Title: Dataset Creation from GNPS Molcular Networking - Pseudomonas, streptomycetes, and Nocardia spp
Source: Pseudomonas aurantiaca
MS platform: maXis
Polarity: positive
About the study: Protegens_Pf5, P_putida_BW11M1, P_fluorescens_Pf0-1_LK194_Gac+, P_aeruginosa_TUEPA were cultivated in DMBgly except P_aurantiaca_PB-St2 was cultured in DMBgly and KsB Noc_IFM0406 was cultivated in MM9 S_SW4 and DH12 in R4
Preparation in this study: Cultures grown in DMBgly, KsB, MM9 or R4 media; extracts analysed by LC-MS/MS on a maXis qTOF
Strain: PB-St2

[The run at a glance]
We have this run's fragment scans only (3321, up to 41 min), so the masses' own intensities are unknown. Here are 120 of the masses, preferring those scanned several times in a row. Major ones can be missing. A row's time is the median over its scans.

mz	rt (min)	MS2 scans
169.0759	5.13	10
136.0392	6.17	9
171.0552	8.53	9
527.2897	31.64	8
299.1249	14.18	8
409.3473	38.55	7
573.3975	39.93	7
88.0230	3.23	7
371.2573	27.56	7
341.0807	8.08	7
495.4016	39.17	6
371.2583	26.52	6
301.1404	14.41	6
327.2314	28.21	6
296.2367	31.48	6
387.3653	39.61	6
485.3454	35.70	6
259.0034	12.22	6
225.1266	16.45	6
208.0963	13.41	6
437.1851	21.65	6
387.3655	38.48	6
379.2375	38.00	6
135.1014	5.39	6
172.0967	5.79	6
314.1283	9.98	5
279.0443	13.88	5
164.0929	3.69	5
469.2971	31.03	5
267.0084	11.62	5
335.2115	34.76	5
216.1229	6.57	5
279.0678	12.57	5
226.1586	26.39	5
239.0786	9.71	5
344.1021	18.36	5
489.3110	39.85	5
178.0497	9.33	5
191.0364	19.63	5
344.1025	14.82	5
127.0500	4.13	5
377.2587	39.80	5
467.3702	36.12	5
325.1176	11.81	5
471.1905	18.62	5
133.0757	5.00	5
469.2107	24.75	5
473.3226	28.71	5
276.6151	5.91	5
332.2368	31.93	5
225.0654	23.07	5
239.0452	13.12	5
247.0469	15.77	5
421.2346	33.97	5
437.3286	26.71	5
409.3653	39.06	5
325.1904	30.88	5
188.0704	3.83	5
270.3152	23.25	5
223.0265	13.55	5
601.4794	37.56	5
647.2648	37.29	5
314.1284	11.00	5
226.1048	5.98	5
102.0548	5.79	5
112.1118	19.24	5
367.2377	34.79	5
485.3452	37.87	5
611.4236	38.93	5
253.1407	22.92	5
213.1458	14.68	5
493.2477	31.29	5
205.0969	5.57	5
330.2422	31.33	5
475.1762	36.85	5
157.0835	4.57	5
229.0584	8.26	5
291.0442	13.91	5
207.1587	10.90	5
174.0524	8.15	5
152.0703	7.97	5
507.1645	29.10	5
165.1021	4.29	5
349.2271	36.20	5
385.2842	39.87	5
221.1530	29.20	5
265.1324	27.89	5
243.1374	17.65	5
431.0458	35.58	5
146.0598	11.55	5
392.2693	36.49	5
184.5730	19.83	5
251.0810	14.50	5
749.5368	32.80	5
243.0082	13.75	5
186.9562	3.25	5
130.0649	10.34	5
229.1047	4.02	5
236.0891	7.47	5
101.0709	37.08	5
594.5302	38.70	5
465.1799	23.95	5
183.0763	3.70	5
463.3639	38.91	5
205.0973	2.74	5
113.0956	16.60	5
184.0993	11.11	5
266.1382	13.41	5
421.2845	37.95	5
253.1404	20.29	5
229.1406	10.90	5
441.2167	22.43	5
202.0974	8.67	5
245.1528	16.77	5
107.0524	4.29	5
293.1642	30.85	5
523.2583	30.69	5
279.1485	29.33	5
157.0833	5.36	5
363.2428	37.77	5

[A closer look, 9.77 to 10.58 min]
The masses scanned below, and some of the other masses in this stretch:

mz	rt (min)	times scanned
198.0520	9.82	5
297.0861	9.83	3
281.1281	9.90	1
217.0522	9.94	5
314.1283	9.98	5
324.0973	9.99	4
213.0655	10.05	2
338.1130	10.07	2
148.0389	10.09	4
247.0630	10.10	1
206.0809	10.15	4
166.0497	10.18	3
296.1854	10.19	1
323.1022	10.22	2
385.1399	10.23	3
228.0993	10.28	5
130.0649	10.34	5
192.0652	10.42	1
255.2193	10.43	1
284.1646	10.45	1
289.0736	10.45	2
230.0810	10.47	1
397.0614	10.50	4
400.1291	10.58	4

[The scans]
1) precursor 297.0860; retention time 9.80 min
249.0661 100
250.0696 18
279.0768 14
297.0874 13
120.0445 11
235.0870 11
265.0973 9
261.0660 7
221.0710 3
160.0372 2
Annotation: Ion C16H13N2O4+, likely [M+H]+ of C16H12N2O4; structure open. (p = 0.93).
Fragment ions: m/z 297.0874 C16H13N2O4+ precursor; m/z 279.0768 C16H11N2O3+ (loss of H2O); m/z 261.0660 C16H9N2O2+ (loss of 2 H2O); m/z 249.0661 C15H9N2O2+ (loss of CH4O2); m/z 235.0870 C15H11N2O+ (loss of CH2O3); m/z 120.0445 C7H6NO+

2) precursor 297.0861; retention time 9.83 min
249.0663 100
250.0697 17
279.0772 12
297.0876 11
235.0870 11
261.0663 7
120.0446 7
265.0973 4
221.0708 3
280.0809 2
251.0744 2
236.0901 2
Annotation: Ion C16H13N2O4+, likely [M+H]+ of C16H12N2O4; structure open. (p = 0.93).
Fragment ions: m/z 297.0876 C16H13N2O4+ precursor; m/z 279.0772 C16H11N2O3+ (loss of H2O); m/z 261.0663 C16H9N2O2+ (loss of 2 H2O); m/z 249.0663 C15H9N2O2+ (loss of CH4O2); m/z 235.0870 C15H11N2O+ (loss of CH2O3); m/z 120.0446 C7H6NO+

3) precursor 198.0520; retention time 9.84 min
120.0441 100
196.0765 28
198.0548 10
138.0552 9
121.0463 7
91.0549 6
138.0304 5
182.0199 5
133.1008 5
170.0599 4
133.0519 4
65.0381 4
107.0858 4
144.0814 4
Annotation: Ion C10H9NNaO2+, likely [M+Na]+ of C10H9NO2; structure open. This scan alone may not settle the call. (p = 0.90).
Fragment ions: m/z 198.0548 C10H9NNaO2+ precursor; m/z 138.0552 C7H8NO2+ (loss of C3HNa); m/z 120.0441 C7H6NO+ (loss of C3H3NaO); m/z 91.0549 C7H7+

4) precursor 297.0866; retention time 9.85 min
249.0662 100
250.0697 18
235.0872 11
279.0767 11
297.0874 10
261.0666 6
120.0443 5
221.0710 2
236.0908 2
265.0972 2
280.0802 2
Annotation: Ion C16H13N2O4+, likely [M+H]+ of C16H12N2O4; structure open. (p = 0.93).
Fragment ions: m/z 297.0874 C16H13N2O4+ precursor; m/z 279.0767 C16H11N2O3+ (loss of H2O); m/z 261.0666 C16H9N2O2+ (loss of 2 H2O); m/z 249.0662 C15H9N2O2+ (loss of CH4O2); m/z 235.0872 C15H11N2O+ (loss of CH2O3); m/z 120.0443 C7H6NO+

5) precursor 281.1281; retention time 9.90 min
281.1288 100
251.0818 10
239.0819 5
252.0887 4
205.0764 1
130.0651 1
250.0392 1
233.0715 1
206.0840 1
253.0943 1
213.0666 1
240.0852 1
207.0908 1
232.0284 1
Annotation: Ion C17H17N2O2+, likely [M+H]+ of C17H16N2O2; structure open. (p = 0.95).
Fragment ions: m/z 281.1288 C17H17N2O2+ precursor; m/z 252.0887 C15H12N2O2+•; m/z 251.0818 C15H11N2O2+ (loss of C2H6); m/z 239.0819 C14H11N2O2+ (loss of C3H6); m/z 233.0715 C15H9N2O+; m/z 213.0666 C12H9N2O2+ (loss of C5H8); m/z 207.0908 C14H11N2+ (loss of C3H6O2); m/z 205.0764 C14H9N2+ (loss of C3H8O2); m/z 130.0651 C9H8N+
Ranked candidates for C17H16N2O2 [M+H]+: 2-(4-propylphenyl)imidazo[1,2-a]pyridine-6-carboxylic acid, CCCc1ccc(-c2cn3cc(C(=O)O)ccc3n2)cc1: 0.12; CCCc1c(-c2ccccc2)nc2ccc(C(=O)O)cn12 (in silico): 0.05; 1-(2-propylphenyl)benzimidazole-5-carboxylic acid, CCCc1ccccc1-n1cnc2cc(C(=O)O)ccc21: 0.03; not listed: 0.80

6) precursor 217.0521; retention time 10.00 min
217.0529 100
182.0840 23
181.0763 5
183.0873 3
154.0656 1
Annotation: Ion C12H10ClN2+, likely [M+H]+ of C12H9ClN2; structure open. (p = 0.93).
Fragment ions: m/z 217.0529 C12H10ClN2+ precursor; m/z 182.0840 C12H10N2+•; m/z 181.0763 C12H9N2+ (loss of HCl); m/z 154.0656 C11H8N+ (loss of CH2ClN)
Ranked candidates for C12H9ClN2 [M+H]+: 6-chloro-1-methyl-9H-pyrido[3,4-b]indole, Cc1nccc2c1[nH]c1ccc(Cl)cc12: 0.16; ClCc1nccc2c1[nH]c1ccccc12 (in silico): 0.11; 7-chloro-1-methyl-9H-pyrido[3,4-b]indole, Cc1nccc2c1[nH]c1cc(Cl)ccc12: 0.08; 3-chloro-1-methyl-9H-pyrido[3,4-b]indole, Cc1nc(Cl)cc2c1[nH]c1ccccc12: 0.03; not listed: 0.62

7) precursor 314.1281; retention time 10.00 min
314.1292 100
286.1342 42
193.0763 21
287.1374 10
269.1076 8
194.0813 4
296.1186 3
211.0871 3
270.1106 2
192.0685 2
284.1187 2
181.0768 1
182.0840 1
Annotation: Ion C20H16N3O+, likely [M+H]+ of C20H15N3O; structure open. (p = 0.84).
Fragment ions: m/z 314.1292 C20H16N3O+ precursor; m/z 296.1186 C20H14N3+ (loss of H2O); m/z 286.1342 C19H16N3+ (loss of CO); m/z 284.1187 C19H14N3+ (loss of CH2O); m/z 269.1076 C19H13N2+ (loss of CH3NO); m/z 211.0871 C13H11N2O+; m/z 193.0763 C13H9N2+
Ranked candidates for C20H15N3O [M+H]+: O=CNc1ccccc1C1=Nc2ccccc2Nc2ccccc21 (in silico): 0.15; not listed: 0.85

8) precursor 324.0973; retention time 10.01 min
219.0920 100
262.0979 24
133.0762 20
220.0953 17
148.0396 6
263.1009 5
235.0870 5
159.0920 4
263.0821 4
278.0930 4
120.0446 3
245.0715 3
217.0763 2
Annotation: Ion C17H14N3O4+, likely [M+H]+ of C17H13N3O4; structure open. (p = 0.93).
Fragment ions: m/z 263.0821 C16H11N2O2+ (loss of CH3NO2); m/z 262.0979 C16H12N3O+ (loss of CH2O3); m/z 235.0870 C15H11N2O+ (loss of C2H3NO3); m/z 219.0920 C15H11N2+; m/z 148.0396 C8H6NO2+; m/z 133.0762 C8H9N2+

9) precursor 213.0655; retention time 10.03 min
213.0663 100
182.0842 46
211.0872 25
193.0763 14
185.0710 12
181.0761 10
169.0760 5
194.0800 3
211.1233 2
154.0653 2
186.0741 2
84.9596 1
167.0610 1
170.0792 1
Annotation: Ion C12H9N2O2+, likely [M+H]+ of C12H8N2O2; structure open.

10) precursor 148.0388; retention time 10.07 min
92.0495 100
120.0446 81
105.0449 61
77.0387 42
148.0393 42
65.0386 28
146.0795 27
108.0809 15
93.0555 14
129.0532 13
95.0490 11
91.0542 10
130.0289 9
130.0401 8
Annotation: Ion C8H6NO2+, likely [M+H]+ of C8H5NO2; structure open. (p = 0.92).
Fragment ions: m/z 148.0393 C8H6NO2+ precursor; m/z 120.0446 C7H6NO+ (loss of CO); m/z 92.0495 C6H6N+ (loss of C2O2); m/z 77.0387 C6H5+ (loss of C2HNO2); m/z 65.0386 C5H5+ (loss of C3HNO2)
Ranked candidates for C8H5NO2 [M+H]+: Isatin, O=C1C(O)=Nc2ccccc21: 0.07; 2-isocyanatobenzaldehyde, O=C=Nc1ccccc1C=O: 0.03; not listed: 0.90

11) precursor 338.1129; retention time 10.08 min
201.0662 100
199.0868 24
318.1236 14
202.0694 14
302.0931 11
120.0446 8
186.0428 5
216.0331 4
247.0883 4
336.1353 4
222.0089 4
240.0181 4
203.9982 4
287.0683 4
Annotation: Ion C18H16N3O4+, likely [M+H]+ of C18H15N3O4; structure open. (p = 0.97).
Fragment ions: m/z 302.0931 C18H12N3O2+ (loss of 2 H2O); m/z 201.0662 C11H9N2O2+; m/z 199.0868 C12H11N2O+; m/z 120.0446 C7H6NO+

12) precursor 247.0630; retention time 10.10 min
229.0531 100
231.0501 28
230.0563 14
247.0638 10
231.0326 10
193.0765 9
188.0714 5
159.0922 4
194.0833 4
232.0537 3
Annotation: Ion C13H12ClN2O+, likely [M+H]+ of C13H11ClN2O; structure open. (p = 0.97).
Fragment ions: m/z 247.0638 C13H12ClN2O+ precursor; m/z 231.0326 C12H8ClN2O+ (loss of CH4); m/z 229.0531 C13H10ClN2+ (loss of H2O); m/z 193.0765 C13H9N2+

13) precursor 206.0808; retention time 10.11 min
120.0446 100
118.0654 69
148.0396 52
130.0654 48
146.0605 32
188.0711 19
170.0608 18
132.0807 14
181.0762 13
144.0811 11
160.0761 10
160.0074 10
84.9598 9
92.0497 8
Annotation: Ion C11H12NO3+, likely [M+H]+ of C11H11NO3; structure open. (p = 0.83).
Fragment ions: m/z 188.0711 C11H10NO2+ (loss of H2O); m/z 170.0608 C11H8NO+ (loss of 2 H2O); m/z 160.0761 C10H10NO+ (loss of CH2O2); m/z 148.0396 C8H6NO2+ (loss of C3H6O); m/z 146.0605 C9H8NO+ (loss of C2H4O2); m/z 144.0811 C10H10N+ (loss of CH2O3); m/z 132.0807 C9H10N+ (loss of C2H2O3); m/z 130.0654 C9H8N+ (loss of C2H4O3); m/z 120.0446 C7H6NO+ (loss of C4H6O2); m/z 118.0654 C8H8N+ (loss of C3H4O3); m/z 92.0497 C6H6N+

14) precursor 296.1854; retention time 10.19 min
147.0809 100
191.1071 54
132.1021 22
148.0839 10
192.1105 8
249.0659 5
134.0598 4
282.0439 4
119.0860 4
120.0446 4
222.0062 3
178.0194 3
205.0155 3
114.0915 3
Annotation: Ion C16H26NO4+, likely [M+H]+ of C16H25NO4; structure open. (p = 0.88). Class: Benzene and substituted derivatives.
Fragment ions: m/z 191.1071 C12H15O2+; m/z 147.0809 C10H11O+; m/z 134.0598 C8H8NO+; m/z 132.1021 C6H14NO2+
Ranked candidates for C16H25NO4 [M+H]+: Cc1cc(C)c(C(=O)OCCN(CCO)CCO)c(C)c1 (in silico): 0.19; not listed: 0.81

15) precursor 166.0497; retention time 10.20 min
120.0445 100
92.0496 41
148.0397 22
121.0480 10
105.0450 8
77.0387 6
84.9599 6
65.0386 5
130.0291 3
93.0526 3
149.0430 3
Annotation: Tentatively Formylanthranilic acid, O=CNc1ccccc1C(=O)O (C8H7NO3, [M+H]+). (p = 0.53).
Fragment ions: m/z 148.0397 C8H6NO2+ (loss of H2O); m/z 120.0445 C7H6NO+ (loss of CH2O2); m/z 92.0496 C6H6N+ (loss of C2H2O3); m/z 77.0387 C6H5+ (loss of C2H3NO3); m/z 65.0386 C5H5+
Ranked candidates for C8H7NO3 [M+H]+: Formylanthranilic acid, O=CNc1ccccc1C(=O)O: 0.53; 2-hydroxy-1,2-dihydro-3,1-benzoxazin-4-one, O=C1OC(O)Nc2ccccc21: 0.03; not listed: 0.44

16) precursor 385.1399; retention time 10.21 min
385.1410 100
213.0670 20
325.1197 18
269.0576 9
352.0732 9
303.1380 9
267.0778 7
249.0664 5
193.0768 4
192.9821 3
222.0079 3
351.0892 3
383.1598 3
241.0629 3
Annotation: Reads as metal adduct ion. (p = 0.59)

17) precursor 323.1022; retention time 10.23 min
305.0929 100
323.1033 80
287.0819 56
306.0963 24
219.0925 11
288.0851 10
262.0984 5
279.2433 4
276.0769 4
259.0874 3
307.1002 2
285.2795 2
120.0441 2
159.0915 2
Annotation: Ion C18H15N2O4+, likely [M+H]+ of C18H14N2O4; structure open. (p = 0.93).
Fragment ions: m/z 323.1033 C18H15N2O4+ precursor; m/z 305.0929 C18H13N2O3+ (loss of H2O); m/z 287.0819 C18H11N2O2+ (loss of 2 H2O); m/z 219.0925 C15H11N2+

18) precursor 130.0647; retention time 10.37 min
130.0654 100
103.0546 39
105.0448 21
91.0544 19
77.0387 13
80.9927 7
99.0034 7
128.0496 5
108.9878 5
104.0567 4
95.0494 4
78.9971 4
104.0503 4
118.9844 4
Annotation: The ion is C9H8N+. (p = 1.00).
Fragment ions: m/z 130.0654 C9H8N+ precursor; m/z 104.0503 C7H6N+ (loss of C2H2); m/z 103.0546 C8H7+ (loss of HCN); m/z 91.0544 C7H7+ (loss of C2HN); m/z 77.0387 C6H5+ (loss of C3H3N)

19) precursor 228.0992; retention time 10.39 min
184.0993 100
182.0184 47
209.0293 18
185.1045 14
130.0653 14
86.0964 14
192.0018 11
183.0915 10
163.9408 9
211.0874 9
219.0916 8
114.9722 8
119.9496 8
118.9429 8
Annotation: Probably not a sample metabolite as such: calcium adduct ion, CaC8H21O3Na+. (p = 0.51)

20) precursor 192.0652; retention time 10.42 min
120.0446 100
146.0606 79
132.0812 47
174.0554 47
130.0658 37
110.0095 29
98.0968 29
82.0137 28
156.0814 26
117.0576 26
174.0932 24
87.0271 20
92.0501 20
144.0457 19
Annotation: Ion C10H10NO3+, likely [M+H]+ of C10H9NO3; structure open. (p = 0.87).
Fragment ions: m/z 174.0554 C10H8NO2+ (loss of H2O); m/z 146.0606 C9H8NO+ (loss of CH2O2); m/z 144.0457 C9H6NO+ (loss of CH4O2); m/z 130.0658 C9H8N+ (loss of CH2O3); m/z 120.0446 C7H6NO+ (loss of C3H4O2); m/z 117.0576 C8H7N+•; m/z 92.0501 C6H6N+

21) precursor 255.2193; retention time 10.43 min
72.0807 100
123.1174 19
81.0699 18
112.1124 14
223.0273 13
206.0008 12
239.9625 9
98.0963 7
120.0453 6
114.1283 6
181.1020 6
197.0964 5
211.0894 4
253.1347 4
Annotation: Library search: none. No formula scored well. Fragments with one fitting formula: 114.1283 C7H16N+, 112.1124 C7H14N+, 98.0963 C6H12N+, 72.0807 C4H10N+.

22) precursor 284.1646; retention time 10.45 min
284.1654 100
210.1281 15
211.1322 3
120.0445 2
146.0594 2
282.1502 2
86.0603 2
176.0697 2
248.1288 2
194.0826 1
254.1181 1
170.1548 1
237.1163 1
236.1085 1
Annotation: Ion C18H22NO2+, likely [M+H]+ of C18H21NO2; structure open. (p = 0.83).
Fragment ions: m/z 284.1654 C18H22NO2+ precursor; m/z 254.1181 C16H16NO2+ (loss of C2H6); m/z 236.1085 C16H14NO+; m/z 210.1281 C15H16N+ (loss of C3H6O2); m/z 146.0594 C9H8NO+; m/z 120.0445 C7H6NO+; m/z 86.0603 C4H8NO+

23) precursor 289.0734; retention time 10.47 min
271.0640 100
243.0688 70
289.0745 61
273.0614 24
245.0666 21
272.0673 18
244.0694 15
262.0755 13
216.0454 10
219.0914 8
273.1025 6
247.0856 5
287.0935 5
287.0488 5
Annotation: Ion C15H14ClN2O2+, likely [M+H]+ of C15H13ClN2O2; structure open. (p = 0.85).
Fragment ions: m/z 289.0745 C15H14ClN2O2+ precursor; m/z 271.0640 C15H12ClN2O+ (loss of H2O); m/z 243.0688 C14H12ClN2+ (loss of CH2O2); m/z 219.0914 C15H11N2+

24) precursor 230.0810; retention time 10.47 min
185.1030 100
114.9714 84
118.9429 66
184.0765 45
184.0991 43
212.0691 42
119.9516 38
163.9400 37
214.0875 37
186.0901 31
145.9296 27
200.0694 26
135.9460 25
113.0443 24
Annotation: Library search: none. No formula scored well. Neutral losses: CH2O2 to 184.0765.

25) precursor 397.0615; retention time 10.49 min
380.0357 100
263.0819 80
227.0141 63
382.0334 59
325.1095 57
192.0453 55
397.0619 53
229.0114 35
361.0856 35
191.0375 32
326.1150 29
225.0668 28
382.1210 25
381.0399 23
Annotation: Ion C20H15Cl2N4O+, likely [M+H]+ of C20H14Cl2N4O; structure open.

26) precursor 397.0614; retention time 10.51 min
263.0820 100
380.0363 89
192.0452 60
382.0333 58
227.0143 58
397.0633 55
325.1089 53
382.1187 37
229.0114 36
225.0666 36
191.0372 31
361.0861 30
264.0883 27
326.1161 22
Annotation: Ion C20H15Cl2N4O+, likely [M+H]+ of C20H14Cl2N4O; structure open.

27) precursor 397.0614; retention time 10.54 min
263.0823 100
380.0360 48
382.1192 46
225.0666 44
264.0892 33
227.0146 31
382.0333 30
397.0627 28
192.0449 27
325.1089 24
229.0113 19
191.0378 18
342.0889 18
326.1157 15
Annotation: Ion C20H15Cl2N4O+, likely [M+H]+ of C20H14Cl2N4O; structure open.

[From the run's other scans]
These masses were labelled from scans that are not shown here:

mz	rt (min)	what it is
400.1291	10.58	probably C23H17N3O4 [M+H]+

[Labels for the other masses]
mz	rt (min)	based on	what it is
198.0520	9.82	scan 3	probably C10H9NO2 [M+Na]+
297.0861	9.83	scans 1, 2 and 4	probably C16H12N2O4 [M+H]+
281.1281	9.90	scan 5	probably C17H16N2O2 [M+H]+
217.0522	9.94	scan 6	probably C12H9ClN2 [M+H]+
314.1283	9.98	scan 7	probably C20H15N3O [M+H]+
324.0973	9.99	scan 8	probably C17H13N3O4 [M+H]+
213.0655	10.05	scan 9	probably C12H8N2O2 [M+H]+
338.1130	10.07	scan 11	probably C18H15N3O4 [M+H]+
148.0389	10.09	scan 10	probably C8H5NO2 [M+H]+
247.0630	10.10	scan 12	probably C13H11ClN2O [M+H]+
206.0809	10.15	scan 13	probably C11H11NO3 [M+H]+
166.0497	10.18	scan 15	tentatively Formylanthranilic acid, C8H7NO3 [M+H]+
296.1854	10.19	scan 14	probably C16H25NO4 [M+H]+
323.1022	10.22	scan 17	probably C18H14N2O4 [M+H]+
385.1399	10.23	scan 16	probably a metal adduct ion
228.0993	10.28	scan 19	probably a calcium adduct ion
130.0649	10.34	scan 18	C9H8N+
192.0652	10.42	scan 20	probably C10H9NO3 [M+H]+
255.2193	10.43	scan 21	no label
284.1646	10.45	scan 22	probably C18H21NO2 [M+H]+
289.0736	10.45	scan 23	probably C15H13ClN2O2 [M+H]+
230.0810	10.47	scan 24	no label
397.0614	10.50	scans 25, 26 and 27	probably C20H14Cl2N4O [M+H]+